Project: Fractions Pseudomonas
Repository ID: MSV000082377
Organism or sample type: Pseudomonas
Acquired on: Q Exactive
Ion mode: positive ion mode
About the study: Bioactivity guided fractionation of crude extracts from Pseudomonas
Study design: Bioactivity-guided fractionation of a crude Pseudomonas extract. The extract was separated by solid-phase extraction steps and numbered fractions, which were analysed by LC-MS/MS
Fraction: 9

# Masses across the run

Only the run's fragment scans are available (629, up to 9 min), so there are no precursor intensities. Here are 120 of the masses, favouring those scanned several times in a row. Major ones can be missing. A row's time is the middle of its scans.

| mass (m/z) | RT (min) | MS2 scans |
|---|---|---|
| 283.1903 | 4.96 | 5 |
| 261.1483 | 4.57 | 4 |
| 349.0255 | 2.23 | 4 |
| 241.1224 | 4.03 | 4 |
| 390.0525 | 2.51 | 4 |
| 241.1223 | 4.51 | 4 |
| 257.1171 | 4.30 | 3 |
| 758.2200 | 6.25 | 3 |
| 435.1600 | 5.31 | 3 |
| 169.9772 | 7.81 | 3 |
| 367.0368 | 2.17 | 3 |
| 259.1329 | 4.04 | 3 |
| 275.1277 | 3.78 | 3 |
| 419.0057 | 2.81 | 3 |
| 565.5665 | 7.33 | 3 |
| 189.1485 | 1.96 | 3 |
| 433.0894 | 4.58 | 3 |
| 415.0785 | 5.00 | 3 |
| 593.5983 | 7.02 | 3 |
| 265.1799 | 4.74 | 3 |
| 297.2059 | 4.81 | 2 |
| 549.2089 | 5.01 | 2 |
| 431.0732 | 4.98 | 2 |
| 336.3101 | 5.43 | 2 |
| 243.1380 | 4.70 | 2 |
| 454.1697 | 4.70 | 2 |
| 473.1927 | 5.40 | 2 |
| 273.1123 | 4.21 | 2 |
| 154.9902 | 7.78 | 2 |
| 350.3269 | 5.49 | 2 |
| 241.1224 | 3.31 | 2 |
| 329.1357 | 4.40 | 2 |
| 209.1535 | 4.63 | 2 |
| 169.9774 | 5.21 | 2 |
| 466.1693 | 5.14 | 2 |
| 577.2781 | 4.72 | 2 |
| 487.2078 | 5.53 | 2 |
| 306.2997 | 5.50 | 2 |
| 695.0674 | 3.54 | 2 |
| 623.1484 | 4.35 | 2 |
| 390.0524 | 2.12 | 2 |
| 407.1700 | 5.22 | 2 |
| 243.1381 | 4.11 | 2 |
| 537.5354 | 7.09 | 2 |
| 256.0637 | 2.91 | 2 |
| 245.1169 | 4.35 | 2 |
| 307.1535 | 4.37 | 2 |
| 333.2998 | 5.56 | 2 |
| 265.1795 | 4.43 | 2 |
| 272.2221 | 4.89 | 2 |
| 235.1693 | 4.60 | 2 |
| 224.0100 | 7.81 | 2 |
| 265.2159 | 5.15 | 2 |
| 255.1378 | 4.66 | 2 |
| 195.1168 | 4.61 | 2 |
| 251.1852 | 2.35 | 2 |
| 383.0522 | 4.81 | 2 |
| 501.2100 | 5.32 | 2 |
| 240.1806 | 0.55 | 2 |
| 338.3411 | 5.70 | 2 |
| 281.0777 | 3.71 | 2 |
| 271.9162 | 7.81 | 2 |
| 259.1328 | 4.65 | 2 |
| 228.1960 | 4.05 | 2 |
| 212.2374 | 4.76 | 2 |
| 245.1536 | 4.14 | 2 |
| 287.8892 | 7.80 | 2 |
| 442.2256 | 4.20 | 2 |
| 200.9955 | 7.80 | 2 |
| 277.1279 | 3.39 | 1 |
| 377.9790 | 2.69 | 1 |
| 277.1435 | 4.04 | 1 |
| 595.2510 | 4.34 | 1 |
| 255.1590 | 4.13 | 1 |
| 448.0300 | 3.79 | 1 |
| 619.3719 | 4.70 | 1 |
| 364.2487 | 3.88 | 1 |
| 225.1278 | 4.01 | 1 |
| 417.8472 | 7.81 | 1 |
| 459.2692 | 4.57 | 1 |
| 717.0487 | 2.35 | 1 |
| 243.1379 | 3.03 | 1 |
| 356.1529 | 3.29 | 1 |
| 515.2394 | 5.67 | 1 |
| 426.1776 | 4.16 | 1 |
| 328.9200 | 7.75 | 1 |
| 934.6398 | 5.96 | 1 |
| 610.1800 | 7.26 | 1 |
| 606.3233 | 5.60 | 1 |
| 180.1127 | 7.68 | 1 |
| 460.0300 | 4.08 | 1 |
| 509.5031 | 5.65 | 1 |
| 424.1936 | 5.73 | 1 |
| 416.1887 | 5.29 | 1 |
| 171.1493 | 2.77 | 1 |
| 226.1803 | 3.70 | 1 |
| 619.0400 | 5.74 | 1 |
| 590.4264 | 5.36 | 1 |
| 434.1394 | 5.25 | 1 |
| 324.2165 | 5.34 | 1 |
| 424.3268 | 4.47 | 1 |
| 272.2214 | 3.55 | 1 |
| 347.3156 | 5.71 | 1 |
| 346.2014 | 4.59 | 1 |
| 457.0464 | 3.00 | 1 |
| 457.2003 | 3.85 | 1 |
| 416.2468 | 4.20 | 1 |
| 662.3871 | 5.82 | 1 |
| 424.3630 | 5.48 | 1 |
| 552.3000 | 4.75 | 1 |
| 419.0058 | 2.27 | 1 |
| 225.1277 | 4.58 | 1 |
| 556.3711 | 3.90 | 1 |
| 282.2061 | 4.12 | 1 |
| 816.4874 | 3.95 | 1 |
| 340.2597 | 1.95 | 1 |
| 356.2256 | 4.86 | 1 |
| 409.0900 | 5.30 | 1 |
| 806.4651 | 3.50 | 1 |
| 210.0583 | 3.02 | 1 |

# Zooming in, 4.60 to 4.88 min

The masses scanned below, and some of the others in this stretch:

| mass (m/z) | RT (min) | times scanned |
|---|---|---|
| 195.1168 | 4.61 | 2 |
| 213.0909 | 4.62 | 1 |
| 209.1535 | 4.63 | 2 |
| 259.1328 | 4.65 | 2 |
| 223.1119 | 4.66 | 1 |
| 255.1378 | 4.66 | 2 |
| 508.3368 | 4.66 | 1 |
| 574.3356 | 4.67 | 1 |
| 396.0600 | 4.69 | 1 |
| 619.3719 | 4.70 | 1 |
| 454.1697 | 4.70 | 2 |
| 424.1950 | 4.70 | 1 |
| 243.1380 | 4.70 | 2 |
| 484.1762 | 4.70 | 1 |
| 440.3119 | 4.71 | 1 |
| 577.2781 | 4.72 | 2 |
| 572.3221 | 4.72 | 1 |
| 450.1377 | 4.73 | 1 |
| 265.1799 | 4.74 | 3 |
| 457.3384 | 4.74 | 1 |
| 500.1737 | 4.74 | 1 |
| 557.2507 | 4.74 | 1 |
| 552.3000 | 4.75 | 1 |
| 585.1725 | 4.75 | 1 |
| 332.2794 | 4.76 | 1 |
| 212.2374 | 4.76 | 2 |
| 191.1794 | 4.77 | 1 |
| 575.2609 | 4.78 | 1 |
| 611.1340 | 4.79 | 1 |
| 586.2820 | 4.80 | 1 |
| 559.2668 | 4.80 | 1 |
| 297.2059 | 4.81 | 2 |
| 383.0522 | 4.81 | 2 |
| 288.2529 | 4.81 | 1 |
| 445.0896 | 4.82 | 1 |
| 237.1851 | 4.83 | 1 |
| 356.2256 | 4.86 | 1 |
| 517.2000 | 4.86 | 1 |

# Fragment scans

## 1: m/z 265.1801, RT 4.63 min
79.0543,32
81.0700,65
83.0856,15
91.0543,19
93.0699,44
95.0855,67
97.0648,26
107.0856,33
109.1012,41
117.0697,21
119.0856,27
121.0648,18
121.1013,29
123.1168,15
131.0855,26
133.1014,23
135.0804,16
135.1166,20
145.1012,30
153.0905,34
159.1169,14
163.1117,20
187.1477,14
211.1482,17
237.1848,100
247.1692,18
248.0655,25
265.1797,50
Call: Assigned product ions: 237.1848 C15H25O2+, 95.0855 C7H11+, 81.0700 C6H9+. The ion is C16H25O3+.

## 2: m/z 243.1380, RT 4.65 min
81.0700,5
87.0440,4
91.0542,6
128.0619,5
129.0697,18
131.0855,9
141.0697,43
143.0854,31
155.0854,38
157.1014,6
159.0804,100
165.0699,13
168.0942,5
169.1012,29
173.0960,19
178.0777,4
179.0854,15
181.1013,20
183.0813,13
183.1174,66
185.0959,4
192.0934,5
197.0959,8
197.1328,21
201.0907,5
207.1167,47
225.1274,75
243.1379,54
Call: Assigned product ions: 225.1274 C16H17O+, 207.1167 C16H15+, 183.1174 C14H15+, 159.0804 C11H11O+. The ion is C16H19O2+.

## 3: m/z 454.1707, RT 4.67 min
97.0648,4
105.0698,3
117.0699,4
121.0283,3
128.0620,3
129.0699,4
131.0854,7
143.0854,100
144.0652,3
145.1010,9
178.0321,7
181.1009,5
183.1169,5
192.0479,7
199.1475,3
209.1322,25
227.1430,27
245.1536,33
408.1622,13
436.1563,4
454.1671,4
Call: Tentative composition C21H28NO10+.

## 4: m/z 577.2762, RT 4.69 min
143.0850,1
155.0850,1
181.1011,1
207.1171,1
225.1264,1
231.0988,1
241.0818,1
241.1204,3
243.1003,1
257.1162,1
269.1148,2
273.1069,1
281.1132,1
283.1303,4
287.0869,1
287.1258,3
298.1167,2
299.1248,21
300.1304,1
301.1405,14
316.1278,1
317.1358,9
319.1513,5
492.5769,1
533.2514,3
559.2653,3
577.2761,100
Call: Mass differences fit H2O to 559.2653. C32H42NaO8+; most likely C32H42O8 as [M+Na]+. No structure assigned. Another ion of the same compound would help confirm this.

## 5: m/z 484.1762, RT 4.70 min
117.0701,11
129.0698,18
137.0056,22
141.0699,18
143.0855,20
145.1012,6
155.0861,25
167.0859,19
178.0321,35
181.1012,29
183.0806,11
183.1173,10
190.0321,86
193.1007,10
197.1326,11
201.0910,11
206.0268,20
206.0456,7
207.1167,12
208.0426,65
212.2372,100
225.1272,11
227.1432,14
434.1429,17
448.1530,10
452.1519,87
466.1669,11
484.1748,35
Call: Mass differences fit H2O to 466.1669. Small ions: 155.0861 C12H11+, 143.0855 C11H11+, 141.0699 C11H9+, 129.0698 C10H9+, 117.0701 C9H9+. Tentative formulas, best first: C26H30NO6S+ 0.16. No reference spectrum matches.

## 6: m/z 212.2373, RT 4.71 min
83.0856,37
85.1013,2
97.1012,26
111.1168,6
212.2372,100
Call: Assigned product ions: 111.1168 C8H15+, 97.1012 C7H13+, 83.0856 C6H11+. The ion is C14H30N+.

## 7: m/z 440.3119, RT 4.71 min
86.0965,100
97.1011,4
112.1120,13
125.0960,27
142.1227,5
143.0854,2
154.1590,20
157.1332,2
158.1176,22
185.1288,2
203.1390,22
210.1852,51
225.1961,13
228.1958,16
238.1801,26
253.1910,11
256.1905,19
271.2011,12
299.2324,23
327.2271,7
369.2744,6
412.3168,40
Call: The ion is C23H42N3O5+.

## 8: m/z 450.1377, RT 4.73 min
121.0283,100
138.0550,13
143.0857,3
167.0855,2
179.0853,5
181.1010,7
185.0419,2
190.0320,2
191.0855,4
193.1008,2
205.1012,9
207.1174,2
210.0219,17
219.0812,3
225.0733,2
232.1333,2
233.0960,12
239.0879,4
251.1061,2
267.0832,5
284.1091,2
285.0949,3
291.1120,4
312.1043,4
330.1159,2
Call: Small ions: 138.0550 C7H8NO2+. Tentative formulas, best first: C25H24NO5S+ 0.33; C19H25NNaO10+ 0.10. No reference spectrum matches.

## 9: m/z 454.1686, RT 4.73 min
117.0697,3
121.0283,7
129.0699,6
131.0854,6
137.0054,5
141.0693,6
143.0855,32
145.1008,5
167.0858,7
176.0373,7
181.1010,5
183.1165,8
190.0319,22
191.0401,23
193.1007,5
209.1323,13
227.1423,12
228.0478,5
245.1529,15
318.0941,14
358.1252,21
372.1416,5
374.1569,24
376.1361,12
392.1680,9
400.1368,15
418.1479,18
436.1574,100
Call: Mass differences fit H2O to 436.1574, 2 H2O to 418.1479, 3 H2O to 400.1368. Tentative composition C21H28NO10+. A better scan would help confirm this.

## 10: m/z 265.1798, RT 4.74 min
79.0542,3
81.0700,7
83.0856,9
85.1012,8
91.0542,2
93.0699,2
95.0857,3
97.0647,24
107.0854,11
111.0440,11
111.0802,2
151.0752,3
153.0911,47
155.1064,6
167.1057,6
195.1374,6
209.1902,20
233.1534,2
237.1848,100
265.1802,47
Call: Fragments: 237.1848 C15H25O2+, 153.0911 C9H13O2+, 97.0647 C6H9O+. The ion is C16H25O3+.

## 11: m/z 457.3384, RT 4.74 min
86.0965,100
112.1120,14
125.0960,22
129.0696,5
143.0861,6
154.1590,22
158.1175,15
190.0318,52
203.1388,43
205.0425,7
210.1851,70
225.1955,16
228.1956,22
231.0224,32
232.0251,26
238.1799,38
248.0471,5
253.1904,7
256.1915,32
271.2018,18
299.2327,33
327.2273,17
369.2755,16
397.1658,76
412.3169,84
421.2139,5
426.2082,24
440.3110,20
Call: Mass differences fit NH3 to 440.3110, CH3NO to 412.3169. Assigned ions: 412.3169 C22H42N3O4+, 210.1851 C13H24NO+, 86.0965 C5H12N+. Tentative composition C23H45N4O5+.
Ranked candidates for C23H41N3O5 [M+NH4]+: Beauveriolide VI, CCCCC(C)C1CC(=O)NC(C(C)C)C(=O)NC(C)C(=O)NC(CC(C)C)C(=O)O1 0.16; Beauveriolide V, CCCCC(C)C1CC(=O)NC(C(C)C)C(=O)NC(C)C(=O)NC(C(C)CC)C(=O)O1 0.09; not listed 0.75

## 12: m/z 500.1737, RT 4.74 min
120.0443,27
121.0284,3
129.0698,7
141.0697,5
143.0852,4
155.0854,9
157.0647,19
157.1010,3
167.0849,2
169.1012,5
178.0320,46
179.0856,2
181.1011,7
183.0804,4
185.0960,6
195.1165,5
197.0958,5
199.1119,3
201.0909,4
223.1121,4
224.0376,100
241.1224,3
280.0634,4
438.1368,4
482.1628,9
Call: Tentative formulas, best first: C20H31NNaO12+ 0.60; C26H30NO7S+ 0.39. If right, neutral C20H31NO12, [M+Na]+. If C20H31NNaO12+: assigned product ions: 482.1628 C20H29NNaO11+, 224.0376 C4H11NNaO8+, 178.0320 C3H9NNaO6+, 157.0647 C11H9O+, 155.0854 C12H11+, 120.0443 C7H6NO+. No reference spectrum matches.

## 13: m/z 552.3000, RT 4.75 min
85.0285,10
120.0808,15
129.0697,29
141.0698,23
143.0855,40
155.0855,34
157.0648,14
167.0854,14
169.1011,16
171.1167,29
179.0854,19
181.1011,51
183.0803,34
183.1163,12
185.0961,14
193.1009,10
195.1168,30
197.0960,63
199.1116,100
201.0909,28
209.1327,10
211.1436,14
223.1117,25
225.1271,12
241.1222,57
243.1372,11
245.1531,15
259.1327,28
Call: Small ions: 171.1167 C13H15+, 155.0855 C12H11+, 143.0855 C11H11+, 141.0698 C11H9+, 129.0697 C10H9+. Tentative formulas, best first: C25H46NO12+ 0.74. If right, neutral C25H42O12, [M+NH4]+. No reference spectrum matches.

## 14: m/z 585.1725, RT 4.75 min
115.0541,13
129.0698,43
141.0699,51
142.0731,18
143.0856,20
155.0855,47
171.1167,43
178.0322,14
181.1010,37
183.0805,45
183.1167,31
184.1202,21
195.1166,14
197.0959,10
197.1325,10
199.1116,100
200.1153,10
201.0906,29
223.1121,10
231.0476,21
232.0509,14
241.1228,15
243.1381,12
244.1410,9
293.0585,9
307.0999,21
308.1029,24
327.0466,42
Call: Small ions: 171.1167 C13H15+, 155.0855 C12H11+, 143.0856 C11H11+, 141.0699 C11H9+, 129.0698 C10H9+. Formula: undetermined. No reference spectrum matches.

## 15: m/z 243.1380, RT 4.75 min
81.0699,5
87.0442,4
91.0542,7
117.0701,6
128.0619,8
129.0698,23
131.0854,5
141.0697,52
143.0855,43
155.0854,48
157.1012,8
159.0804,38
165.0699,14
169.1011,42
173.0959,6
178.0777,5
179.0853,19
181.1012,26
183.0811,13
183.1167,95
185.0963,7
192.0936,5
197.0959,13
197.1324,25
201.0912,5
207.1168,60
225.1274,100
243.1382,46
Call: The ion is C16H19O2+.

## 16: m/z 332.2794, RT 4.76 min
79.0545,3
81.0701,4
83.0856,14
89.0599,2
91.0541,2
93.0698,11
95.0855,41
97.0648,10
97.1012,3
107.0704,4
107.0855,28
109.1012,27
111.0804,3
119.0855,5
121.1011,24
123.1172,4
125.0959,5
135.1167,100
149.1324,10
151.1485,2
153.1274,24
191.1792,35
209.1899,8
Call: Assigned ions: 135.1167 C10H15+, 109.1012 C8H13+, 107.0855 C8H11+, 95.0855 C7H11+. C18H38NO4+; most likely C18H34O4 as [M+NH4]+. No structure assigned.
Ranked candidates for C18H34O4 [M+NH4]+: CC(C)CC(C)(C#CC(C)(CC(C)C)OCCO)OCCO 0.29; not listed 0.71

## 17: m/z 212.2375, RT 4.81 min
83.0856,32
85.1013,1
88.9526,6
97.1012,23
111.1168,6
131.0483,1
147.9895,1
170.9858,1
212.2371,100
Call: Assigned product ions: 111.1168 C8H15+, 97.1012 C7H13+, 83.0856 C6H11+. The ion is C14H30N+.

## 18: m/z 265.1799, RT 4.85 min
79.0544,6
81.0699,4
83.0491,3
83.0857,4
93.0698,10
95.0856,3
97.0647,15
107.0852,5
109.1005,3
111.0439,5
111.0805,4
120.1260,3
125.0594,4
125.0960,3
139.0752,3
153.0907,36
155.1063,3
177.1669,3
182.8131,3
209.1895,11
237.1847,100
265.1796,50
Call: Fragments: 237.1847 C15H25O2+, 209.1895 C14H25O+, 153.0907 C9H13O2+, 97.0647 C6H9O+. The ion is C16H25O3+.

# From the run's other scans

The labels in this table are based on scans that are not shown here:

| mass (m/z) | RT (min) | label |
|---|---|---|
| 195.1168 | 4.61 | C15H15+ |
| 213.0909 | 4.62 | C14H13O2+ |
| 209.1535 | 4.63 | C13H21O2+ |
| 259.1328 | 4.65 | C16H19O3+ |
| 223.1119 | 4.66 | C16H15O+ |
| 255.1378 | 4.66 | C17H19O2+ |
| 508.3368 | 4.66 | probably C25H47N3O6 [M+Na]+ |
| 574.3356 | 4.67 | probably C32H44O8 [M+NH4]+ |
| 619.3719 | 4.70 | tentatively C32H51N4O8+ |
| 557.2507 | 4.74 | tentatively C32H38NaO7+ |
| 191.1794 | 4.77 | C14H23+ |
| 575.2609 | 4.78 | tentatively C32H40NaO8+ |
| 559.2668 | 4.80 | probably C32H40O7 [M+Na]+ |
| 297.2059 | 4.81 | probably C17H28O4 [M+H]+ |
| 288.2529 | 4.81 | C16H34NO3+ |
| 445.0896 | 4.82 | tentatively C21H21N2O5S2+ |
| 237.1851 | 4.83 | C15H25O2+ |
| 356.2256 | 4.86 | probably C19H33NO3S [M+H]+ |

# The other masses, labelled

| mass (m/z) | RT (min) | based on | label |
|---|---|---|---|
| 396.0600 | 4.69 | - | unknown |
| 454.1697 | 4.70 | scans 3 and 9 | tentatively C21H28NO10+ |
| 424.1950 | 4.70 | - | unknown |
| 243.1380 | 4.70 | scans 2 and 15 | C16H19O2+ |
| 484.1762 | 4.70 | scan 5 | unknown |
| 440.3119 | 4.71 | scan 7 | C23H42N3O5+ |
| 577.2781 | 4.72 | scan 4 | probably C32H42O8 [M+Na]+ |
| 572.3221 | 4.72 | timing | probably [M+NH4]+ of the molecule that gives 577.2781 (C32H42O8) |
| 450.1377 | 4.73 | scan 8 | unknown |
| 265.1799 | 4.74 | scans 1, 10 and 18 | C16H25O3+ |
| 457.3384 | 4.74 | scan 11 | tentatively C23H45N4O5+ |
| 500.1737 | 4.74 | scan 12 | unknown |
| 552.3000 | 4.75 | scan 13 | unknown |
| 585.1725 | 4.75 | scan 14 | unknown |
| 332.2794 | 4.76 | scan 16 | probably C18H34O4 [M+NH4]+ |
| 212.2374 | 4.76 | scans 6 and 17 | C14H30N+ |
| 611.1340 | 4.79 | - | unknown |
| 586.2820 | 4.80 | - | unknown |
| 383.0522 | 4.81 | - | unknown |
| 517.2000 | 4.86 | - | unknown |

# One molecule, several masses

- At 4.72 min, 2 masses probably come from one molecule, C32H42O8: 577.2781 [M+Na]+ and 572.3221 [M+NH4]+.